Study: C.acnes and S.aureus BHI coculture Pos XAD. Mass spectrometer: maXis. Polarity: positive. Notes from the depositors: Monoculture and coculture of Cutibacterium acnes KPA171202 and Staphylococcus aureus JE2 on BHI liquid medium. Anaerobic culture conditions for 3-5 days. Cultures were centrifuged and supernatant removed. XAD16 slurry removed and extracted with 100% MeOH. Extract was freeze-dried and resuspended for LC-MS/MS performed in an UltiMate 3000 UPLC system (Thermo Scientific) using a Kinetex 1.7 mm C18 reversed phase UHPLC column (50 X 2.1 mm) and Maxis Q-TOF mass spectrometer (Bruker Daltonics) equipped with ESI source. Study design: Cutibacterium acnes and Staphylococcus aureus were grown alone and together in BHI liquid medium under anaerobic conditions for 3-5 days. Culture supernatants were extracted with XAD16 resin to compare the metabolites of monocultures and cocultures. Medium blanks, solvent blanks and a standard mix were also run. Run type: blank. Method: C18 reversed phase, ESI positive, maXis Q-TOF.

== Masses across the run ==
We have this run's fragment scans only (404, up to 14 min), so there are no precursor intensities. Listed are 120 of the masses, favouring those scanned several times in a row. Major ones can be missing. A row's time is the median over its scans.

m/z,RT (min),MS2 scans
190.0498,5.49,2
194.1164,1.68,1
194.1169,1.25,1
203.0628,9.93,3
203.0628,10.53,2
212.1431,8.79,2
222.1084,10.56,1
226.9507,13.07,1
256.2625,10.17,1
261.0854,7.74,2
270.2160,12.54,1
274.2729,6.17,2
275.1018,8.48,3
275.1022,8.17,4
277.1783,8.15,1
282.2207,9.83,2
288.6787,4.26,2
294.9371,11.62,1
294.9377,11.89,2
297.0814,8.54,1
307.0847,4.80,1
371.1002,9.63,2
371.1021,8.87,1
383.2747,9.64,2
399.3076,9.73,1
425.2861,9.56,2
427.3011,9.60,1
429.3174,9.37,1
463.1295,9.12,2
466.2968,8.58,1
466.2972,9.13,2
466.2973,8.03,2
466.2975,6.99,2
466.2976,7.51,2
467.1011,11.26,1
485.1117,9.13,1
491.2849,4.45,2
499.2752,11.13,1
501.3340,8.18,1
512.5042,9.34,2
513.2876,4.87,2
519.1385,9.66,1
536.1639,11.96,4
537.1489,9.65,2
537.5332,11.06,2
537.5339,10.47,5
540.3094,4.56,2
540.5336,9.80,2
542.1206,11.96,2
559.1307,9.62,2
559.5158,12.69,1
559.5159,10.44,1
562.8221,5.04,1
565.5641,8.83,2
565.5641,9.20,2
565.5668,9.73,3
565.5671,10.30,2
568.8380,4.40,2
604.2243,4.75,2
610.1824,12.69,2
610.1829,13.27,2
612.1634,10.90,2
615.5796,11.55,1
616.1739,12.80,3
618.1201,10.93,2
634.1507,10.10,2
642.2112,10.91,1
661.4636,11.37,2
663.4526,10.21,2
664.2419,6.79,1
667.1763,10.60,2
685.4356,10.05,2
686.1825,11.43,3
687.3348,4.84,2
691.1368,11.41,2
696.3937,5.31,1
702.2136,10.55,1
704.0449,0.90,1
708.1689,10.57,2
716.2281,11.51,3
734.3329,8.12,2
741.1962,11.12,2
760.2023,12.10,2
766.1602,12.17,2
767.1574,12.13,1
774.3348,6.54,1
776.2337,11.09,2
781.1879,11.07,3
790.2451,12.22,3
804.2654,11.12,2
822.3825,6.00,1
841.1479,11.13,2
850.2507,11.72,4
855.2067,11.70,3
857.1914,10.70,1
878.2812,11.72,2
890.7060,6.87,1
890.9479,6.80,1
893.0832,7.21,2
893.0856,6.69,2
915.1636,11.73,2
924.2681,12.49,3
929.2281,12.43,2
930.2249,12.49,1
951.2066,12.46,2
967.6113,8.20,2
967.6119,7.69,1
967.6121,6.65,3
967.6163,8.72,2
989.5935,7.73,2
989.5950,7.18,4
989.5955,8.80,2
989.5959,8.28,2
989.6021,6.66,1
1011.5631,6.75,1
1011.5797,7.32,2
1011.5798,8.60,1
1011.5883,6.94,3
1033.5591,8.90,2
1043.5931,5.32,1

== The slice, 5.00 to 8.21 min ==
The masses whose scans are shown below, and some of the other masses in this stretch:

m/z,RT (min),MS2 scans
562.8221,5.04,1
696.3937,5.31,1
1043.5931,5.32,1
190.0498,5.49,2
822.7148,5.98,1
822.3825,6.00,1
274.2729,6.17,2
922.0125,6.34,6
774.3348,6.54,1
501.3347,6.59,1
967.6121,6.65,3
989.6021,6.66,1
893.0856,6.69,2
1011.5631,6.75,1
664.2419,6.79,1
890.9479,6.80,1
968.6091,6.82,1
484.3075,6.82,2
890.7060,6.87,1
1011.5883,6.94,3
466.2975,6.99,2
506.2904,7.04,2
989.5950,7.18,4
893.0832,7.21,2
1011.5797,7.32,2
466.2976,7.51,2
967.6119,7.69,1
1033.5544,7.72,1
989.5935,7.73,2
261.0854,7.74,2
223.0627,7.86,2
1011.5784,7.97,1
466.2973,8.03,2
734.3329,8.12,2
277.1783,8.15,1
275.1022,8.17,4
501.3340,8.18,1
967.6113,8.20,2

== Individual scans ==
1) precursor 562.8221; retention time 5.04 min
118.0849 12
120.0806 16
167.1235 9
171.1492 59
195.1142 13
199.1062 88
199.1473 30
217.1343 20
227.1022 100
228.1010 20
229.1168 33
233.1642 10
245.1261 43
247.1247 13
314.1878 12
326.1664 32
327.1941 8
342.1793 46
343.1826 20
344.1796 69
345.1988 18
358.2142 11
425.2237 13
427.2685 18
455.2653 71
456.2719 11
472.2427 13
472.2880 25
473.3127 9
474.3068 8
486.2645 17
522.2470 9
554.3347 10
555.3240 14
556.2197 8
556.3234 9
By mass alone: 171.1492 C9H19N2O+, 120.0806 C8H10N+. Formula: undetermined. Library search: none.

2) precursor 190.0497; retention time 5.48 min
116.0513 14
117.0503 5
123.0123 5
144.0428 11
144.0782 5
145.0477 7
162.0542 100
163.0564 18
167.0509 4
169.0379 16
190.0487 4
Likely formula C10H7NO3 ([M+H]+, ion C10H8NO3+). This scan alone may not settle the call.
Structure candidates for C10H7NO3 [M+H]+, most likely first:
- Kynurenic acid, O=C(O)c1cc(=O)c2ccccc2[nH]1: 25%
- 8-hydroxy-2-quinolinecarboxylic acid, O=C(O)c1ccc2cccc(O)c2n1: 7%
- none of these: 68%
Peak assignments:
- m/z 162.0542 C9H8NO2+ loss of CO
- m/z 190.0487 C10H8NO3+ (precursor)

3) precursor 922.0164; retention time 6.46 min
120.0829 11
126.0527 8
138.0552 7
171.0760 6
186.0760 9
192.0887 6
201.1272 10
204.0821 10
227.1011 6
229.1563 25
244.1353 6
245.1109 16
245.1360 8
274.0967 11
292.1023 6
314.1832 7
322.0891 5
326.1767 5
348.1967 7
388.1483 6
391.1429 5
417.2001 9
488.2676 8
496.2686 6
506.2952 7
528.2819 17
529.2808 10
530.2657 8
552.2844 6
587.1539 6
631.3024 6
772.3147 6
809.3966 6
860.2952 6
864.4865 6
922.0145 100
By mass alone: 171.0760 C7H11N2O3+, 138.0552 C7H8NO2+. Formula: undetermined. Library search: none.

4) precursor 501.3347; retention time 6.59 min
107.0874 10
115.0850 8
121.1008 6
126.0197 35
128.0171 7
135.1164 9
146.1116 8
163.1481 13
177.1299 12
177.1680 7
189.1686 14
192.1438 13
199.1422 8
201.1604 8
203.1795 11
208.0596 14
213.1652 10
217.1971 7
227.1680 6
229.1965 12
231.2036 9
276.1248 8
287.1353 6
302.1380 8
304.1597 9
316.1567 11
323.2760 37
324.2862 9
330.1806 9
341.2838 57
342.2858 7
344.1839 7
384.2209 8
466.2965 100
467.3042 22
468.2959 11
Ion formula C26H49N2O5S+; adduct and structure open. Class: Steroids and steroid derivatives.
Structure candidates for C26H45NO5S [M+NH4]+, most likely first:
- CC(CCC(=O)NCCS(=O)(=O)O)C1CCC2C3C(O)CC4CCCCC4(C)C3CCC12C: 8%
- CC(CCC(=O)NCCS(=O)(=O)O)C1CCC2C3CCC4CC(O)CCC4(C)C3CC(C)C12: 4%
- none of these: 88%
Peak assignments:
- m/z 121.1008 C9H13+
- m/z 128.0171 C5H6NOS+
- m/z 135.1164 C10H15+
- m/z 163.1481 C12H19+
- m/z 177.1299 C9H21OS+
- m/z 201.1604 C10H21N2O2+
- m/z 203.1795 C15H23+
- m/z 208.0596 C10H10NO4+
- m/z 217.1971 C13H29S+
- m/z 229.1965 C14H29S+
- m/z 276.1248 C12H22NO4S+
- m/z 316.1567 C15H26NO4S+
- m/z 323.2760 C21H39S+
- m/z 341.2838 C24H37O+
- m/z 384.2209 C20H34NO4S+
- m/z 466.2965 C26H44NO4S+ loss of H2O + NH3
- m/z 467.3042 C26H45NO4S+•

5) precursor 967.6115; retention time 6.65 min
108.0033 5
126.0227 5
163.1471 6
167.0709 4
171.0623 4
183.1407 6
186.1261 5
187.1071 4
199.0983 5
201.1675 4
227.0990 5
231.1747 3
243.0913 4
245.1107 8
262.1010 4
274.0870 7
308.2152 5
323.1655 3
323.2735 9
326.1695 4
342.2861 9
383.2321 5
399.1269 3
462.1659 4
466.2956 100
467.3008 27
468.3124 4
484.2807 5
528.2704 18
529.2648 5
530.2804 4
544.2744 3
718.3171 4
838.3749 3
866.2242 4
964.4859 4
Ion formula C52H91N2O10S2+; adduct and structure open. Class: Steroids and steroid derivatives.
Peak assignments:
- m/z 163.1471 C12H19+
- m/z 201.1675 C12H25S+
- m/z 245.1107 C14H17N2S+
- m/z 274.0870 C18H12NO2+
- m/z 323.2735 C24H35+
- m/z 383.2321 C23H31N2O3+

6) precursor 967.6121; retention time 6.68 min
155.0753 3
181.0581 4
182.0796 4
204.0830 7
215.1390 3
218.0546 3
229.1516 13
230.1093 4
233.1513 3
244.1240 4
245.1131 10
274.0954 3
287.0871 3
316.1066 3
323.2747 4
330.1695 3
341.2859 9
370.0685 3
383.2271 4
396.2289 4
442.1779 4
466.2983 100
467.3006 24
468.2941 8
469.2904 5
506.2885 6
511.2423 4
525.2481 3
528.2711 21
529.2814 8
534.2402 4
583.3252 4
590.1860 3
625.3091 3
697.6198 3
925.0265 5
Ion formula probably C52H91N2O10S2+.
Peak assignments:
- m/z 204.0830 C12H14NS+
- m/z 341.2859 C21H41OS+
- m/z 442.1779 C31H24NO2+
- m/z 534.2402 C21H44NO10S2+

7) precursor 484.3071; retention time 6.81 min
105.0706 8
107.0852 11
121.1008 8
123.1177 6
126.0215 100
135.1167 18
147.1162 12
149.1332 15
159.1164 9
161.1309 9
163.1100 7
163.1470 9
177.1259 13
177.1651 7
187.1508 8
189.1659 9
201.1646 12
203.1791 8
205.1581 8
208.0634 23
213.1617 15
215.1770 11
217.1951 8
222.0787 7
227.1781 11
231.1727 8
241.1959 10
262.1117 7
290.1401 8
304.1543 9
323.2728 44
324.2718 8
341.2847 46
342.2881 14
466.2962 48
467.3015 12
Putatively Taurolithocholic acid (C26H45NO5S, [M+H]+): CC(CCC(=O)NCCS(=O)(=O)O)C1CCC2C3CCC4CC(O)CCC4(C)C3CCC12C Ambiguous: CC(CCC(=O)NCCS(=O)(=O)O)C1CCC2C3CCC4CCCCC4(C)C3CC(O)C12C fits too. Class: Steroids and steroid derivatives.
Peak assignments:
- m/z 107.0852 C8H11+
- m/z 121.1008 C9H13+
- m/z 126.0215 C2H8NO3S+
- m/z 135.1167 C10H15+
- m/z 147.1162 C11H15+
- m/z 159.1164 C12H15+
- m/z 163.1470 C12H19+
- m/z 177.1259 C12H17O+
- m/z 187.1508 C11H23S+
- m/z 189.1659 C11H25S+
- m/z 201.1646 C15H21+
- m/z 203.1791 C15H23+
- m/z 205.1581 C14H21O+
- m/z 208.0634 C7H14NO4S+
- m/z 217.1951 C16H25+
- m/z 222.0787 C8H16NO4S+
- m/z 227.1781 C17H23+
- m/z 231.1727 C16H23O+
- m/z 241.1959 C18H25+
- m/z 290.1401 C13H24NO4S+
- m/z 323.2728 C24H35+
- m/z 324.2718 C20H38NS+
- m/z 466.2962 C26H44NO4S+ loss of H2O

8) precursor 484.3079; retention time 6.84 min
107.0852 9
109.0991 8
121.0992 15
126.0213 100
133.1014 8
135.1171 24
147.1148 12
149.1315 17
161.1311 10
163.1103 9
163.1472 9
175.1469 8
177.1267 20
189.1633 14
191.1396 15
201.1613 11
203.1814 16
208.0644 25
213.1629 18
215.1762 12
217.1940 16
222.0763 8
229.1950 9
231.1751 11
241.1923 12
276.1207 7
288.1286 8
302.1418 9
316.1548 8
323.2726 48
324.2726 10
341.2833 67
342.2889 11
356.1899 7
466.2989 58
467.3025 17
[M+H]+ of Taurolithocholic acid (C26H45NO5S); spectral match. O=C(CCC(C)C1CCC2C3CCC4CC(O)CCC4(C)C3CCC12C)NCCS(=O)(=O)O Alternative with the same formula: CC(CCC(=O)NCCS(=O)(=O)O)C1CCC2C3CCC4CCCCC4(C)C3CC(O)C12C. (Lipids and lipid-like molecules / Steroids and steroid derivatives).
Peak assignments:
- m/z 107.0852 C8H11+
- m/z 126.0213 C2H8NO3S+
- m/z 133.1014 C10H13+
- m/z 135.1171 C10H15+
- m/z 149.1315 C11H17+
- m/z 163.1472 C12H19+
- m/z 175.1469 C13H19+
- m/z 177.1267 C12H17O+
- m/z 189.1633 C14H21+
- m/z 203.1814 C12H27S+
- m/z 208.0644 C7H14NO4S+
- m/z 213.1629 C16H21+
- m/z 217.1940 C16H25+
- m/z 222.0763 C11H12NO4+
- m/z 229.1950 C17H25+
- m/z 231.1751 C16H23O+
- m/z 302.1418 C14H24NO4S+
- m/z 323.2726 C24H35+
- m/z 324.2726 C20H38NS+
- m/z 341.2833 C24H37O+
- m/z 356.1899 C18H30NO4S+
- m/z 466.2989 C26H44NO4S+ loss of H2O

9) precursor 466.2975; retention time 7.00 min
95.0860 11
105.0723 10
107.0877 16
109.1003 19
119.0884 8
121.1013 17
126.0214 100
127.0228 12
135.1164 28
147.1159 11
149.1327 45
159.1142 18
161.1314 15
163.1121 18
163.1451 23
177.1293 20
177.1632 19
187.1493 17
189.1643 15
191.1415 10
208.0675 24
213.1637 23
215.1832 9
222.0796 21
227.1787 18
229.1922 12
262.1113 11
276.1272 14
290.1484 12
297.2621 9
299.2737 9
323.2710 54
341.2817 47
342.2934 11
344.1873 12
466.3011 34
Ion formula C26H44NO4S+; adduct and structure open. Class: Steroids and steroid derivatives.
Peak assignments:
- m/z 95.0860 C7H11+
- m/z 105.0723 C5H13S+
- m/z 109.1003 C8H13+
- m/z 119.0884 C6H15S+
- m/z 121.1013 C9H13+
- m/z 126.0214 C2H8NO3S+
- m/z 135.1164 C10H15+
- m/z 147.1159 C11H15+
- m/z 149.1327 C11H17+
- m/z 161.1314 C12H17+
- m/z 163.1121 C11H15O+
- m/z 177.1293 C9H21OS+
- m/z 177.1632 C13H21+
- m/z 189.1643 C14H21+
- m/z 191.1415 C13H19O+
- m/z 213.1637 C16H21+
- m/z 215.1832 C13H27S+
- m/z 222.0796 C8H16NO4S+
- m/z 227.1787 C17H23+
- m/z 262.1113 C11H20NO4S+
- m/z 276.1272 C12H22NO4S+
- m/z 297.2621 C19H37S+
- m/z 299.2737 C22H35+
- m/z 323.2710 C24H35+
- m/z 341.2817 C24H37O+
- m/z 344.1873 C17H30NO4S+
- m/z 466.3011 C26H44NO4S+ (precursor)

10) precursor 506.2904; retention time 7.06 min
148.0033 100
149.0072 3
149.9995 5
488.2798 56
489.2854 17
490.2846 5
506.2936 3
Ion formula C26H45NNaO5S+; adduct and structure open. Class: Steroids and steroid derivatives.
Peak assignments:
- m/z 488.2798 C26H43NNaO4S+ loss of H2O
- m/z 506.2936 C26H45NNaO5S+ (precursor)

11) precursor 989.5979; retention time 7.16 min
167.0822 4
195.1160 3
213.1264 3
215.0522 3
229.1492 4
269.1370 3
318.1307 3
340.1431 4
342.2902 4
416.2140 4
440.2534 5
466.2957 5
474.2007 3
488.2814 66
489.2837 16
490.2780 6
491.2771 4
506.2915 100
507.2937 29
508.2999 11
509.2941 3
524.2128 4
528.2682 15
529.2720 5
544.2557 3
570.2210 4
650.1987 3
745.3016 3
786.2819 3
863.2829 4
Ion formula C52H90N2NaO10S2+; adduct and structure open. Class: Steroids and steroid derivatives.
Peak assignments:
- m/z 340.1431 C13H26NO7S+

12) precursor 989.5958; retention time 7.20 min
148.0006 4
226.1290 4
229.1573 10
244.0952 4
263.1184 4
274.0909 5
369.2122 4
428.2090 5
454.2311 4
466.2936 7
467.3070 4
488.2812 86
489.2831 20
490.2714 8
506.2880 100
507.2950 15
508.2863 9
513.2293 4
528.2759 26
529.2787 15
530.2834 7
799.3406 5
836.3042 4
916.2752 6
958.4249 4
Ion formula C52H90N2NaO10S2+; adduct and structure open. Class: Steroids and steroid derivatives.
Peak assignments:
- m/z 148.0006 C5H3NNaO3+
- m/z 229.1573 C16H21O+

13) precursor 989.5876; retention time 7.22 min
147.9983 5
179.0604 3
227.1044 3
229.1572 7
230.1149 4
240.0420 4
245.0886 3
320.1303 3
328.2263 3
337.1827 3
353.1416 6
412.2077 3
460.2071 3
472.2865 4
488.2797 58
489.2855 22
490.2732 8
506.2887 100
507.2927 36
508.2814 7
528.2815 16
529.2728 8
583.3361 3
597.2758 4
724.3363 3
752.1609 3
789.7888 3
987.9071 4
Ion formula C52H90N2NaO10S2+; adduct and structure open.
Peak assignments:
- m/z 230.1149 C12H17NNaO2+

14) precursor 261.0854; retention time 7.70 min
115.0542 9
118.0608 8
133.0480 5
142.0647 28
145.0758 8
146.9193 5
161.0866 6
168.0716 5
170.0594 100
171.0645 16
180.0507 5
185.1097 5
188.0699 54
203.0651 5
[M+H]+ of C13H12N2O4; best candidate, uncertain: O=C(O)C1Cc2c([nH]c3ccccc23)C(C(=O)O)N1.
Structure candidates for C13H12N2O4 [M+H]+, most likely first:
- O=C(O)C1Cc2c([nH]c3ccccc23)C(C(=O)O)N1: 58%
- none of these: 42%
Peak assignments:
- m/z 115.0542 C9H7+
- m/z 142.0647 C10H8N+
- m/z 145.0758 C9H9N2+
- m/z 170.0594 C11H8NO+ loss of C2H5NO3
- m/z 188.0699 C11H10NO2+ loss of C2H3NO2

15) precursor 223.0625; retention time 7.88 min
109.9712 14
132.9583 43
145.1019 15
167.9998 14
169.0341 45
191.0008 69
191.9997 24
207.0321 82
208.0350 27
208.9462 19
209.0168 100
Likely metal adduct ion.

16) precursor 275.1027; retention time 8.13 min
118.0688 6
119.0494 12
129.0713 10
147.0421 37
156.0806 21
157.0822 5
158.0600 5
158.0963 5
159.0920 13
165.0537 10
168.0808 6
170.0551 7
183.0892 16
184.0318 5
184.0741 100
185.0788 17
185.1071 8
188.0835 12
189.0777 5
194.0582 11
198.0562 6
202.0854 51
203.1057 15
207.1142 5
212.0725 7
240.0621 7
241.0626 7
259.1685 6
By mass alone: 158.0963 C11H12N+, 156.0806 C11H10N+. Formula: undetermined. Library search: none.

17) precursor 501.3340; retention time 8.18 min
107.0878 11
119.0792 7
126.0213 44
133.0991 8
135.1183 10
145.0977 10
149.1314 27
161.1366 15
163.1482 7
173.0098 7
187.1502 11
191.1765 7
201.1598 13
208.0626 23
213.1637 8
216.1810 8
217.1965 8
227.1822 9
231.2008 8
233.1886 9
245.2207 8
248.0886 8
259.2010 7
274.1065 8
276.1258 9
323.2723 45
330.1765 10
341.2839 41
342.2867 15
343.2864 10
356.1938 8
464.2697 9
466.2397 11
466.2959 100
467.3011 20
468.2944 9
Ion formula C26H49N2O5S+; adduct and structure open.
Structure candidates for C26H45NO5S [M+NH4]+, most likely first:
- CC(CCC(=O)NCCS(=O)(=O)O)C1CCC2C3C(O)CC4CCCCC4(C)C3CCC12C: 7%
- Taurolithocholic acid, CC(CCC(=O)NCCS(=O)(=O)O)C1CCC2C3CCC4CC(O)CCC4(C)C3CCC12C: 3%
- none of these: 90%
Peak assignments:
- m/z 126.0213 C2H8NO3S+
- m/z 145.0977 C6H13N2O2+
- m/z 149.1314 C11H17+
- m/z 163.1482 C12H19+
- m/z 187.1502 C11H23S+
- m/z 201.1598 C10H21N2O2+
- m/z 213.1637 C16H21+
- m/z 227.1822 C14H27S+
- m/z 233.1886 C16H25O+
- m/z 245.2207 C13H29N2O2+
- m/z 259.2010 C13H27N2O3+
- m/z 276.1258 C12H22NO4S+
- m/z 323.2723 C24H35+
- m/z 341.2839 C24H37O+
- m/z 466.2959 C26H44NO4S+ loss of H2O + NH3

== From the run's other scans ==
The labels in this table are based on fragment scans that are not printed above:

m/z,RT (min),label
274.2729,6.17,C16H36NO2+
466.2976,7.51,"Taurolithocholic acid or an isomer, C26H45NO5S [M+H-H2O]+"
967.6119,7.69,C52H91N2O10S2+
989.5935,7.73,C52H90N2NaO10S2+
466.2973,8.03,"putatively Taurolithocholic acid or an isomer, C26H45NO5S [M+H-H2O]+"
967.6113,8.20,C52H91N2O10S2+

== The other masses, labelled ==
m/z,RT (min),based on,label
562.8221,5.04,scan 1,not assigned
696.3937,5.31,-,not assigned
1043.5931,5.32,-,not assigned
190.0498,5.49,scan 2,probably C10H7NO3 [M+H]+
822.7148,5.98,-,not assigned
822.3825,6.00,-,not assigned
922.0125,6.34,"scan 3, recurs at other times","not assigned (perhaps background, or a peak's tail)"
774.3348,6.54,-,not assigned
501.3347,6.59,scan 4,C26H49N2O5S+
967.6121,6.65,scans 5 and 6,C52H91N2O10S2+
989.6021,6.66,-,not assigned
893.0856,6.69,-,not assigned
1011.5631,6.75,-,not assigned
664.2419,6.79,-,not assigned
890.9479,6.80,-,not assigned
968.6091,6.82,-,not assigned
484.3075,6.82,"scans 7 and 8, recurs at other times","putatively Taurolithocholic acid or an isomer, C26H45NO5S [M+H]+ (perhaps background, or a peak's tail)"
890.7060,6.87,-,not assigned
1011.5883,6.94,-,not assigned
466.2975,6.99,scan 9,C26H44NO4S+
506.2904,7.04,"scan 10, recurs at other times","C26H45NNaO5S+ (perhaps background, or a peak's tail)"
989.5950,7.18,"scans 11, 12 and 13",C52H90N2NaO10S2+
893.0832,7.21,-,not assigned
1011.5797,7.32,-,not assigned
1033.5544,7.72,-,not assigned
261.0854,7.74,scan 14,"tentatively O=C(O)C1Cc2c([nH]c3ccccc23)C(C(=O)O)N1, C13H12N2O4 [M+H]+"
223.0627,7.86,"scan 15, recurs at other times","probably a metal adduct ion (perhaps background, or a peak's tail)"
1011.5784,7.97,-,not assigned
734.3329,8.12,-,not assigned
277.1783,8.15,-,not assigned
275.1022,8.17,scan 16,not assigned
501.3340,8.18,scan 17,C26H49N2O5S+